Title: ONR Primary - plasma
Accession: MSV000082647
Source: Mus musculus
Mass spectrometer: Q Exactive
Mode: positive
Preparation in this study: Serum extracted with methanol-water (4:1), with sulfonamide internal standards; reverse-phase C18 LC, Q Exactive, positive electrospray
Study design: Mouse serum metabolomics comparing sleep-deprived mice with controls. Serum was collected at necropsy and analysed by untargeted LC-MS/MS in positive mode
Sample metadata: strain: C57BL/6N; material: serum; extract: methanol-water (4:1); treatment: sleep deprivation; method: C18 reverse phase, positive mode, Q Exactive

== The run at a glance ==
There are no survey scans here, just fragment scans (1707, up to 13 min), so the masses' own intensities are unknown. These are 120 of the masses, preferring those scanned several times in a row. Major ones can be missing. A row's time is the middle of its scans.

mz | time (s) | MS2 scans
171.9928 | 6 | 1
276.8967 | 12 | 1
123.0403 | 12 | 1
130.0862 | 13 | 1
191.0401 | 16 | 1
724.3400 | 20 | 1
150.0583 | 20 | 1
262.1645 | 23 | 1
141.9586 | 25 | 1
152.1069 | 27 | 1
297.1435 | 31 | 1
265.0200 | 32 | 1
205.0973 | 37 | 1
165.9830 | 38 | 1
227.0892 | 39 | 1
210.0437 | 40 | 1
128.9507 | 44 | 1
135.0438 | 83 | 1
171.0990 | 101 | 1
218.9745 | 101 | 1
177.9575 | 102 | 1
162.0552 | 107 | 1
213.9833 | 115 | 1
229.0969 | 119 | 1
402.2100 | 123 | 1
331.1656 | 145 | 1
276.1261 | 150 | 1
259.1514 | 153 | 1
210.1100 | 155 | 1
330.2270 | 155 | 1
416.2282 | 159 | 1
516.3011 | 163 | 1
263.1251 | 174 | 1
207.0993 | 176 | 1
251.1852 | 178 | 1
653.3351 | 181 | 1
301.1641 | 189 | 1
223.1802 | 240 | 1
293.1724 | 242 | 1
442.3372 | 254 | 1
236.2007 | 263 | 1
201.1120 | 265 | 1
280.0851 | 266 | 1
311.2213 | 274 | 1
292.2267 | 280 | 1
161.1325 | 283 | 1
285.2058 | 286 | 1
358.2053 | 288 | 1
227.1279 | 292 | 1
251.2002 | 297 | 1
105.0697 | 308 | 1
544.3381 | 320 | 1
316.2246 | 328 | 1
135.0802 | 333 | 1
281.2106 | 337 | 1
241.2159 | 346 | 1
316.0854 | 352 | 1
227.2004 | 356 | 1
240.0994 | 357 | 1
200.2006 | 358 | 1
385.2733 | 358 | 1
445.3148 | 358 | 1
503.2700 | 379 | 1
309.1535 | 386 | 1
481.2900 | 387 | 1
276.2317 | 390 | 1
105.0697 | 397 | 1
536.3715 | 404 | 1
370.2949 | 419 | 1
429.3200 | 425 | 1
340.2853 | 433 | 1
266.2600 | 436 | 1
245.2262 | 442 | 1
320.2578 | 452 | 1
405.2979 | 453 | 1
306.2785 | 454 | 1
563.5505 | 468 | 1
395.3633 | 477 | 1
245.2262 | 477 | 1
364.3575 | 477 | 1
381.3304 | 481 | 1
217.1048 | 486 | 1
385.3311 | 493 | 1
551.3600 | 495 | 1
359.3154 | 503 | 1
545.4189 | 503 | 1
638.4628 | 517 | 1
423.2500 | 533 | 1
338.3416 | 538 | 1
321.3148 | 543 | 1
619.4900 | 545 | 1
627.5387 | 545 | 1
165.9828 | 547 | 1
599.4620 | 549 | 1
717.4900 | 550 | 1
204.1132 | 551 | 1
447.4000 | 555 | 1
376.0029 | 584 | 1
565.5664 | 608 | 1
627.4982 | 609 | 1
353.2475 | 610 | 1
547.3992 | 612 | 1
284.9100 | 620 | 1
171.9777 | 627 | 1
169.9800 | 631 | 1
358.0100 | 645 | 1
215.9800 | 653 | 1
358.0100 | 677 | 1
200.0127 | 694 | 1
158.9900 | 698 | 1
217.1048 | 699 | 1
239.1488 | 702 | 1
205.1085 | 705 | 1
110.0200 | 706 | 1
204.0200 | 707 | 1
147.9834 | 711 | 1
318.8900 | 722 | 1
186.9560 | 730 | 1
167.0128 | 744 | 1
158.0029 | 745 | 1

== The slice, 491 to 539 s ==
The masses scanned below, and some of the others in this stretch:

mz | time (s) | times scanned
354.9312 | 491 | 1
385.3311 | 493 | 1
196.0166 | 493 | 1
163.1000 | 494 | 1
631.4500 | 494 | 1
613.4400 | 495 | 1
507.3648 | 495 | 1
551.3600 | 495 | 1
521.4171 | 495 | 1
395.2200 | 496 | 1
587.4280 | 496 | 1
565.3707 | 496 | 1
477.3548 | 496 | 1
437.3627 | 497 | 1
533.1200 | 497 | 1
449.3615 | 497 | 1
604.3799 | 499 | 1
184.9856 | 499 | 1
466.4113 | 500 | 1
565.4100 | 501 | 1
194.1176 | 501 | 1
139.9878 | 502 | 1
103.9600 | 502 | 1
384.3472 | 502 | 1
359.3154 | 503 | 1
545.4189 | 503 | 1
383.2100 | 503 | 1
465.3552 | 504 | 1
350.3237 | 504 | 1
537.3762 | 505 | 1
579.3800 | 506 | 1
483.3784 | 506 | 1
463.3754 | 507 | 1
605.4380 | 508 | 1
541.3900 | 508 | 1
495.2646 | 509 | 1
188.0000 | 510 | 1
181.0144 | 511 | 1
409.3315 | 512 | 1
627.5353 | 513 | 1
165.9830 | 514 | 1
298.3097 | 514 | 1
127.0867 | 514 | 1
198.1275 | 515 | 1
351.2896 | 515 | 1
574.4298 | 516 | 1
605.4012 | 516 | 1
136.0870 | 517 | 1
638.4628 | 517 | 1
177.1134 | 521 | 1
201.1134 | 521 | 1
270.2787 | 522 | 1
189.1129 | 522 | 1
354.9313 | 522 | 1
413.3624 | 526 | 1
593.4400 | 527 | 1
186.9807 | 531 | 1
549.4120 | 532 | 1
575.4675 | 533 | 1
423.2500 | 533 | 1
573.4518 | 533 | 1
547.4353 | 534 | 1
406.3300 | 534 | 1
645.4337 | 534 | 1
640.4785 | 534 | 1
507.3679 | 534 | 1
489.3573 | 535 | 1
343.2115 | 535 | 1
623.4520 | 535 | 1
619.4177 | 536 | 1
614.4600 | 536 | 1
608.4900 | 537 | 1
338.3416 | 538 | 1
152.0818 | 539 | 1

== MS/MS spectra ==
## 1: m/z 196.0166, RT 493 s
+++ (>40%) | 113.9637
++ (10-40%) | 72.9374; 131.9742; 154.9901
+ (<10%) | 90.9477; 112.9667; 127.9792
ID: Reads as inorganic or metal-containing ion. Estimated probability 0.80.

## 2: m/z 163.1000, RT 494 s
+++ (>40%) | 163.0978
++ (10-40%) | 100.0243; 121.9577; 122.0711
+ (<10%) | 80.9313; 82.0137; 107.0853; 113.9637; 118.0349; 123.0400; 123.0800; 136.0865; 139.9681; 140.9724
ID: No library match. Formula: undetermined. By mass alone: 107.0853 C8H11+.

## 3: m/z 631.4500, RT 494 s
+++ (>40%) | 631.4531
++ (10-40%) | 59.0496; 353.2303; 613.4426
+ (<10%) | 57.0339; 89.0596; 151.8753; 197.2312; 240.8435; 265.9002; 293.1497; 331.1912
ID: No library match. Formula: undetermined. By mass alone: 89.0596 C4H9O2+, 59.0496 C3H7O+, 57.0339 C3H5O+. Commonly read as 89.0596 (polyethylene glycol unit), though other structures fit.

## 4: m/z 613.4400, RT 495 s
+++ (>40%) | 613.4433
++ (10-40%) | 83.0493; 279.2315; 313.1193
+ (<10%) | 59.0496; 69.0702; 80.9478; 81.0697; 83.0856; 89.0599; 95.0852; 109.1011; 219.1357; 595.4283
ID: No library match. Formula: undetermined. Neutral losses: H2O to 595.4283. By mass alone: 109.1011 C8H13+, 95.0852 C7H11+, 89.0599 C4H9O2+, 83.0856 C6H11+, 83.0493 C5H7O+, 81.0697 C6H9+, 69.0702 C5H9+, 59.0496 C3H7O+. Commonly read as 89.0599 (polyethylene glycol unit), though other structures fit.

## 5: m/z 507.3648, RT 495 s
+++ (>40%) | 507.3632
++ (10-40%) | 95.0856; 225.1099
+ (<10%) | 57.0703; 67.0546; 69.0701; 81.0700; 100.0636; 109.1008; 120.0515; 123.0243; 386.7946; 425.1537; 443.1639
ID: Best ion formula, uncertain: C28H52NaO6+. Estimated probability 0.56.
Peak assignments: 57.0703: C4H9+ | 67.0546: C5H7+ | 69.0701: C5H9+ | 81.0700: C6H9+ | 95.0856: C7H11+ | 109.1008: C8H13+ | 225.1099: C10H18NaO4+ | 507.3632: C28H52NaO6+ precursor

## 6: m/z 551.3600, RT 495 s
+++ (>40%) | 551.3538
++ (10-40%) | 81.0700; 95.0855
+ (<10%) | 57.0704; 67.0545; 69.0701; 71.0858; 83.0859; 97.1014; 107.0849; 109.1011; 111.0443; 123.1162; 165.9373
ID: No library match. Formula: undetermined. By mass alone: 111.0443 C6H7O2+, 109.1011 C8H13+, 107.0849 C8H11+, 97.1014 C7H13+, 95.0855 C7H11+, 83.0859 C6H11+, 81.0700 C6H9+, 71.0858 C5H11+, 69.0701 C5H9+, 67.0545 C5H7+, 57.0704 C4H9+.

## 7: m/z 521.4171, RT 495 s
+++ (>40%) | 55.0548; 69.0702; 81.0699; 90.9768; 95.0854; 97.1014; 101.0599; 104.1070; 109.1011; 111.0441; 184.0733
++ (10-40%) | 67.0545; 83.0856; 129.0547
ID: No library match. Formula: undetermined. By mass alone: 129.0547 C6H9O3+, 111.0441 C6H7O2+, 109.1011 C8H13+, 104.1070 C5H14NO+, 101.0599 C5H9O2+, 97.1014 C7H13+, 95.0854 C7H11+, 83.0856 C6H11+, 81.0699 C6H9+, 69.0702 C5H9+, 67.0545 C5H7+, 55.0548 C4H7+. Commonly read as 104.1070 (choline), though other structures fit.

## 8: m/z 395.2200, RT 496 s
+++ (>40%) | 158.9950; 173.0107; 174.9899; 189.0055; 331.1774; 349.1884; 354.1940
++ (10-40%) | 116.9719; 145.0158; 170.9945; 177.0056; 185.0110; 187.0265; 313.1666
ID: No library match. Formula: undetermined.

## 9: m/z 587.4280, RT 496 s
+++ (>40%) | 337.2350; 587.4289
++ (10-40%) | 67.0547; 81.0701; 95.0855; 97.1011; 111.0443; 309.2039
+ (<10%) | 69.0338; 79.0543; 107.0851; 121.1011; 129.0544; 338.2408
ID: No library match. Tentative formulas, best first: C34H60NaO6+ 0.15. By mass alone: 129.0544 C6H9O3+, 121.1011 C9H13+, 111.0443 C6H7O2+, 107.0851 C8H11+, 97.1011 C7H13+, 95.0855 C7H11+, 81.0701 C6H9+, 79.0543 C6H7+, 69.0338 C4H5O+, 67.0547 C5H7+.

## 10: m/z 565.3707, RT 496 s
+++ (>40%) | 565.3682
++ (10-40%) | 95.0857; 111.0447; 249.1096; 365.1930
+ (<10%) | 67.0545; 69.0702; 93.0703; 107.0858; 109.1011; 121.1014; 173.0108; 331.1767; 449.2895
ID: Likely formula C30H54O8 ([M+Na]+, ion C30H54NaO8+). This ion alone may not settle the call. Estimated probability 0.76.
Peak assignments: 67.0545: C5H7+ | 69.0702: C5H9+ | 93.0703: C7H9+ | 95.0857: C7H11+ | 107.0858: C8H11+ | 109.1011: C8H13+ | 111.0447: C6H7O2+ | 121.1014: C9H13+ | 249.1096: C12H18NaO4+ | 365.1930: C18H30NaO6+ | 565.3682: C30H54NaO8+ precursor

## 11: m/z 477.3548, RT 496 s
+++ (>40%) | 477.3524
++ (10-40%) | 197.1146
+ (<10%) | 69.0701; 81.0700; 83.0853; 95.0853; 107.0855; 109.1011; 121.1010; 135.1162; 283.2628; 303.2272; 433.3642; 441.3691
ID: Best ion formula, uncertain: C27H50NaO5+. Estimated probability 0.59.
Peak assignments: 69.0701: C5H9+ | 81.0700: C6H9+ | 83.0853: C6H11+ | 95.0853: C7H11+ | 107.0855: C8H11+ | 109.1011: C8H13+ | 121.1010: C9H13+ | 135.1162: C10H15+ | 197.1146: C9H18NaO3+ | 283.2628: C18H35O2+ (loss of C9H15NaO3) | 433.3642: C26H50NaO3+ (loss of CO2) | 477.3524: C27H50NaO5+ precursor

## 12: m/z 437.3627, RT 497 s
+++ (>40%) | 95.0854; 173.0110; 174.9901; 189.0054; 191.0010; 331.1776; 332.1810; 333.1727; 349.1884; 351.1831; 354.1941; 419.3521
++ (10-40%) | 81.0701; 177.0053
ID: Best ion formula, uncertain: C27H49O4+. The call may need more than this one scan. Some main peaks are unassigned, so the spectrum may be mixed.

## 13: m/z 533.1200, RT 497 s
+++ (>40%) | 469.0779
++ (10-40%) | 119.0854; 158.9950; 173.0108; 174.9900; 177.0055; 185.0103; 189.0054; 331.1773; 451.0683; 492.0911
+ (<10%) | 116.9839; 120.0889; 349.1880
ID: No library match. Formula: undetermined. By mass alone: 119.0854 C9H11+.

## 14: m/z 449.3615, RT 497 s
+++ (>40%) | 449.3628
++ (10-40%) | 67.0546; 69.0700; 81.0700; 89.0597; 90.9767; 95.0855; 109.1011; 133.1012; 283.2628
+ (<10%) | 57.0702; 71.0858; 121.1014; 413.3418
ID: The ion is C28H49O4+. This scan alone may not settle the call. Estimated probability 0.96.
Peak assignments: 57.0702: C4H9+ | 67.0546: C5H7+ | 69.0700: C5H9+ | 71.0858: C5H11+ | 81.0700: C6H9+ | 95.0855: C7H11+ | 109.1011: C8H13+ | 121.1014: C9H13+ | 133.1012: C10H13+ | 283.2628: C18H35O2+ (loss of C10H14O2) | 413.3418: C28H45O2+ (loss of 2 H2O) | 449.3628: C28H49O4+ precursor

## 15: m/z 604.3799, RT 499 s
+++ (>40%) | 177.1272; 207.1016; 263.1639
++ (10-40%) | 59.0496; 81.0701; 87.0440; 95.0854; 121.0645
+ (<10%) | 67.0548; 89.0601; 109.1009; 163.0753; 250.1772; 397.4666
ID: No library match. Tentative formulas, best first: C32H55NNaO8+ 0.10. By mass alone: 121.0645 C8H9O+, 95.0854 C7H11+, 89.0601 C4H9O2+, 87.0440 C4H7O2+, 81.0701 C6H9+, 67.0548 C5H7+, 59.0496 C3H7O+.

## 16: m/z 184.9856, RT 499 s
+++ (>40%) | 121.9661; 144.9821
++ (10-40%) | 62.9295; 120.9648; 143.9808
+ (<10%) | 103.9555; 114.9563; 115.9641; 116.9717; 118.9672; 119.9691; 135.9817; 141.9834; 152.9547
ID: Reads as inorganic or metal-containing ion. Estimated probability 0.80.

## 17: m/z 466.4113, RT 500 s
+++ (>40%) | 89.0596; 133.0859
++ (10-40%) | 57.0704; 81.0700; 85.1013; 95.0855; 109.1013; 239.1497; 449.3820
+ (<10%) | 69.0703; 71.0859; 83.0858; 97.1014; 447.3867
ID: [M+NH4]+ of C25H52O6; a weak lead is CCCCCCCCCCCCCCCOCCOCCOCCOCCOCCO or something close to it. Estimated probability 0.53. Likely class: Organooxygen compounds.
Peak assignments: 57.0704: C4H9+ | 69.0703: C5H9+ | 71.0859: C5H11+ | 81.0700: C6H9+ | 83.0858: C6H11+ | 85.1013: C6H13+ | 95.0855: C7H11+ | 97.1014: C7H13+ | 109.1013: C8H13+ | 239.1497: C10H23O6+ | 449.3820: C25H53O6+ (loss of NH3)

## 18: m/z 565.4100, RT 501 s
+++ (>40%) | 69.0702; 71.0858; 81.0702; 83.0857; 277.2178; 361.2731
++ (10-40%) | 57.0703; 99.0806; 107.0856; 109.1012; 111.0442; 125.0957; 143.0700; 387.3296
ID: Best ion formula, uncertain: C33H57O7+. Estimated probability 0.54.
Peak assignments: 57.0703: C4H9+ | 69.0702: C5H9+ | 71.0858: C5H11+ | 81.0702: C6H9+ | 83.0857: C6H11+ | 99.0806: C6H11O+ | 107.0856: C8H11+ | 109.1012: C8H13+ | 111.0442: C6H7O2+ | 125.0957: C8H13O+ | 143.0700: C7H11O3+ | 361.2731: C23H37O3+

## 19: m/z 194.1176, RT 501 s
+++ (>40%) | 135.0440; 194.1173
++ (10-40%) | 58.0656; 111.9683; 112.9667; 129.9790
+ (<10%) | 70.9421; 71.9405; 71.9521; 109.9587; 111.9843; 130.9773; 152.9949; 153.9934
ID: [M]+ of C11H16NO2; best candidate, uncertain: (4-carboxyphenyl)methyl-trimethylazanium, C[N+](C)(C)Cc1ccc(C(=O)O)cc1.

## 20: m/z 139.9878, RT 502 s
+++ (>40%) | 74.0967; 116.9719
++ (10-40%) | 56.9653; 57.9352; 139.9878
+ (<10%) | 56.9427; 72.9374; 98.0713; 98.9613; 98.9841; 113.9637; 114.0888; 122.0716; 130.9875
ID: Reads as inorganic or metal-containing ion. This scan alone may not settle the call. Estimated probability 0.78.

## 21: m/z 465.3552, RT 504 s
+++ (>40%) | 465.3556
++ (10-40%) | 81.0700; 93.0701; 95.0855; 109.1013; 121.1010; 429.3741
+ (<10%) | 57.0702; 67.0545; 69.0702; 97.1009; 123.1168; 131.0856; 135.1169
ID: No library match. Tentative formulas, best first: C28H49O5+ 0.28. By mass alone: 135.1169 C10H15+, 131.0856 C10H11+, 123.1168 C9H15+, 121.1010 C9H13+, 109.1013 C8H13+, 97.1009 C7H13+, 95.0855 C7H11+, 93.0701 C7H9+, 81.0700 C6H9+, 69.0702 C5H9+, 67.0545 C5H7+, 57.0702 C4H9+.

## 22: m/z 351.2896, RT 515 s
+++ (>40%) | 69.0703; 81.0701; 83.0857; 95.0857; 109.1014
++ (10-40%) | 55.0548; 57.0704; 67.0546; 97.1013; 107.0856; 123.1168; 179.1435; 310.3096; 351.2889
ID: The ion is C22H39O3+. Estimated probability 0.99.
Peak assignments: 55.0548: C4H7+ | 57.0704: C4H9+ | 67.0546: C5H7+ | 69.0703: C5H9+ | 81.0701: C6H9+ | 83.0857: C6H11+ | 95.0857: C7H11+ | 97.1013: C7H13+ | 107.0856: C8H11+ | 109.1014: C8H13+ | 123.1168: C9H15+ | 179.1435: C12H19O+ (loss of C10H20O2) | 351.2889: C22H39O3+ precursor

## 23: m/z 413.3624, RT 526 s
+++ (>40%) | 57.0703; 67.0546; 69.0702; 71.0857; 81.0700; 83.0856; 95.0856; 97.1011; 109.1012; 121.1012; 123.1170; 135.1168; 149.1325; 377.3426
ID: Likely formula C25H48O4 ([M+H]+, ion C25H49O4+). Estimated probability 0.98. Likely class: Fatty Acyls.
Chance of each structure for C25H48O4 [M+H]+: Pentacosanedioic acid, O=C(O)CCCCCCCCCCCCCCCCCCCCCCCC(=O)O: 44% | 2,2,4-tri(propan-2-yl)hexadecanedioic acid, CC(C)C(CCCCCCCCCCCC(=O)O)CC(C(=O)O)(C(C)C)C(C)C: 3% | none of these: 53%
Peak assignments: 57.0703: C4H9+ | 67.0546: C5H7+ | 69.0702: C5H9+ | 71.0857: C5H11+ | 81.0700: C6H9+ | 83.0856: C6H11+ | 95.0856: C7H11+ | 97.1011: C7H13+ | 109.1012: C8H13+ | 121.1012: C9H13+ | 123.1170: C9H15+ | 135.1168: C10H15+ | 149.1325: C11H17+ | 377.3426: C25H45O2+ (loss of 2 H2O)

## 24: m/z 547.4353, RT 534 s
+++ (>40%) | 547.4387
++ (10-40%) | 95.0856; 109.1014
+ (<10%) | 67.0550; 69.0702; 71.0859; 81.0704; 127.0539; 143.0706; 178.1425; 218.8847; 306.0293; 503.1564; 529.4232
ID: Best ion formula, uncertain: C34H59O5+. Estimated probability 0.81.
Peak assignments: 67.0550: C5H7+ | 69.0702: C5H9+ | 71.0859: C5H11+ | 81.0704: C6H9+ | 95.0856: C7H11+ | 109.1014: C8H13+ | 127.0539: C10H7+ | 143.0706: C7H11O3+ | 529.4232: C34H57O4+ (loss of H2O) | 547.4387: C34H59O5+ precursor

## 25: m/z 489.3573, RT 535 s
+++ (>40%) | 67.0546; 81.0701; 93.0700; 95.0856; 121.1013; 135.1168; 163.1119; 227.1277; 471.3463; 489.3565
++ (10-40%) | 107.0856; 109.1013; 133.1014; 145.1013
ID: The ion is C30H49O5+. Estimated probability 1.00.
Peak assignments: 67.0546: C5H7+ | 81.0701: C6H9+ | 93.0700: C7H9+ | 95.0856: C7H11+ | 107.0856: C8H11+ | 109.1013: C8H13+ | 121.1013: C9H13+ | 133.1014: C10H13+ | 135.1168: C10H15+ | 145.1013: C11H13+ | 163.1119: C11H15O+ | 227.1277: C12H19O4+ | 471.3463: C30H47O4+ (loss of H2O) | 489.3565: C30H49O5+ precursor

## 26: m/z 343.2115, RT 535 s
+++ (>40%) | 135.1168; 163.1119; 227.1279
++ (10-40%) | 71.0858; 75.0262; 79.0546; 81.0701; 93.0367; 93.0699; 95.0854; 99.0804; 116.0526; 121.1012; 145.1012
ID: Best ion formula, uncertain: C18H31O6+. Estimated probability 0.69.
Peak assignments: 71.0858: C5H11+ | 79.0546: C6H7+ | 81.0701: C6H9+ | 93.0699: C7H9+ | 95.0854: C7H11+ | 99.0804: C6H11O+ | 121.1012: C9H13+ | 135.1168: C10H15+ | 145.1012: C11H13+ | 163.1119: C11H15O+ (loss of C7H16O5) | 227.1279: C12H19O4+ (loss of C6H12O2)

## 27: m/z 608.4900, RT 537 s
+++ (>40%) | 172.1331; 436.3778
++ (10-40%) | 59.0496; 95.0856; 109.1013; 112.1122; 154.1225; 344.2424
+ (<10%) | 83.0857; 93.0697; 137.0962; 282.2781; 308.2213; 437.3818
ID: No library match. Tentative formulas, best first: C36H66NO6+ 0.36. By mass alone: 172.1331 C9H18NO2+, 154.1225 C9H16NO+, 137.0962 C9H13O+, 112.1122 C7H14N+, 109.1013 C8H13+, 95.0856 C7H11+, 93.0697 C7H9+, 83.0857 C6H11+, 59.0496 C3H7O+.

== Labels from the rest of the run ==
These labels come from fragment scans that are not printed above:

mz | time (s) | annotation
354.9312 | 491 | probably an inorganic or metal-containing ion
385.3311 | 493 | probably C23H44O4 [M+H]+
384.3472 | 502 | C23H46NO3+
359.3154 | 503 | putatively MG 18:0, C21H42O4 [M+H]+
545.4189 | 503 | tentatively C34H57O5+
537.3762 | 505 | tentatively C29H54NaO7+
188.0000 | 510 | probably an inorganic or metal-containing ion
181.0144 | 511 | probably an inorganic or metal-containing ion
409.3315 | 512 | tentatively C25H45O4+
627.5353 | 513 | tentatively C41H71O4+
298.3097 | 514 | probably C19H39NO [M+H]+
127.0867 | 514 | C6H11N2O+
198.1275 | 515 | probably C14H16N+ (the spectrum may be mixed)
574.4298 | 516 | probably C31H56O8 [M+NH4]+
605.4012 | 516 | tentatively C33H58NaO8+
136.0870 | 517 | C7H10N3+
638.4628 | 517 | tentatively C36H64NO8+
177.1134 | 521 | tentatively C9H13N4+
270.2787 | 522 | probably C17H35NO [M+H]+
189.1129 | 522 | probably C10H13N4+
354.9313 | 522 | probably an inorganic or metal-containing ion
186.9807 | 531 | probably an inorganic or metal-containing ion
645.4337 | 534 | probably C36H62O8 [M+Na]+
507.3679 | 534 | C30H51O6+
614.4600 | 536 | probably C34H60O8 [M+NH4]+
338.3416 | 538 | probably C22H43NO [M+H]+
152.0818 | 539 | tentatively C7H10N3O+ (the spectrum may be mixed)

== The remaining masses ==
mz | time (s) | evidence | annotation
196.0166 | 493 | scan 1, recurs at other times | probably an inorganic or metal-containing ion (perhaps background, or a peak's tail)
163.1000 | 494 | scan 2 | no label
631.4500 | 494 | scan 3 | no label
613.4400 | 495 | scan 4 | no label
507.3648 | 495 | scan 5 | tentatively C28H52NaO6+
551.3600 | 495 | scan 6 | no label
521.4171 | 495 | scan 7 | no label
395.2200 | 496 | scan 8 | no label
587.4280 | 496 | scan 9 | no label
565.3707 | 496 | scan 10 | probably C30H54O8 [M+Na]+
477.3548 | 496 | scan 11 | tentatively C27H50NaO5+
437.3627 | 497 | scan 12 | tentatively C27H49O4+ (the spectrum may be mixed)
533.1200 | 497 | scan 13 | no label
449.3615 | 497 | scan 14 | probably C28H49O4+
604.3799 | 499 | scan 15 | no label
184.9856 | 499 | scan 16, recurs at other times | probably an inorganic or metal-containing ion (perhaps background, or a peak's tail)
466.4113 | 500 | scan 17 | tentatively CCCCCCCCCCCCCCCOCCOCCOCCOCCOCCO or an isomer, C25H52O6 [M+NH4]+, usually a lab contaminant
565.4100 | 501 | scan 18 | tentatively C33H57O7+
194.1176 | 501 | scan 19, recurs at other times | tentatively (4-carboxyphenyl)methyl-trimethylazanium, C11H16NO2 [M]+, usually a lab contaminant (perhaps background, or a peak's tail)
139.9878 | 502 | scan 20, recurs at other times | probably an inorganic or metal-containing ion (perhaps background, or a peak's tail)
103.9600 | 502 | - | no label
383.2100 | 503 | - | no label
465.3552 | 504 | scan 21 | no label
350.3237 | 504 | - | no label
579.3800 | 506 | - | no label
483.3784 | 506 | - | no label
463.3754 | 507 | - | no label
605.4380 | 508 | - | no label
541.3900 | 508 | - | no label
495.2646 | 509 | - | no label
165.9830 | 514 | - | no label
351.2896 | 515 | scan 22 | C22H39O3+
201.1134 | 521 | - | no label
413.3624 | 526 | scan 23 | probably C25H48O4 [M+H]+
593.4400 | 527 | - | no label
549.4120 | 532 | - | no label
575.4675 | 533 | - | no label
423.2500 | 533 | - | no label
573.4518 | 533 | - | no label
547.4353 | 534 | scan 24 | tentatively C34H59O5+
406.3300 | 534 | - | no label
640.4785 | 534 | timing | probably [M+NH4]+ of the molecule that gives 645.4337 (C36H62O8)
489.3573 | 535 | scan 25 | C30H49O5+
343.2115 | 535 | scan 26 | tentatively C18H31O6+
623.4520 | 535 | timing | probably [M+H]+ of the molecule that gives 645.4337 (C36H62O8)
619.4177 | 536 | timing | probably [M+Na]+ of the molecule that gives 614.4600 (C34H60O8)
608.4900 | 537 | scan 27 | no label

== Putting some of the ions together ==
- At 534 s, 3 masses probably come from one molecule, C36H62O8: 645.4337 [M+Na]+, 623.4520 [M+H]+ and 640.4785 [M+NH4]+.
- At 536 s, 2 masses probably come from one molecule, C34H60O8: 614.4600 [M+NH4]+ and 619.4177 [M+Na]+.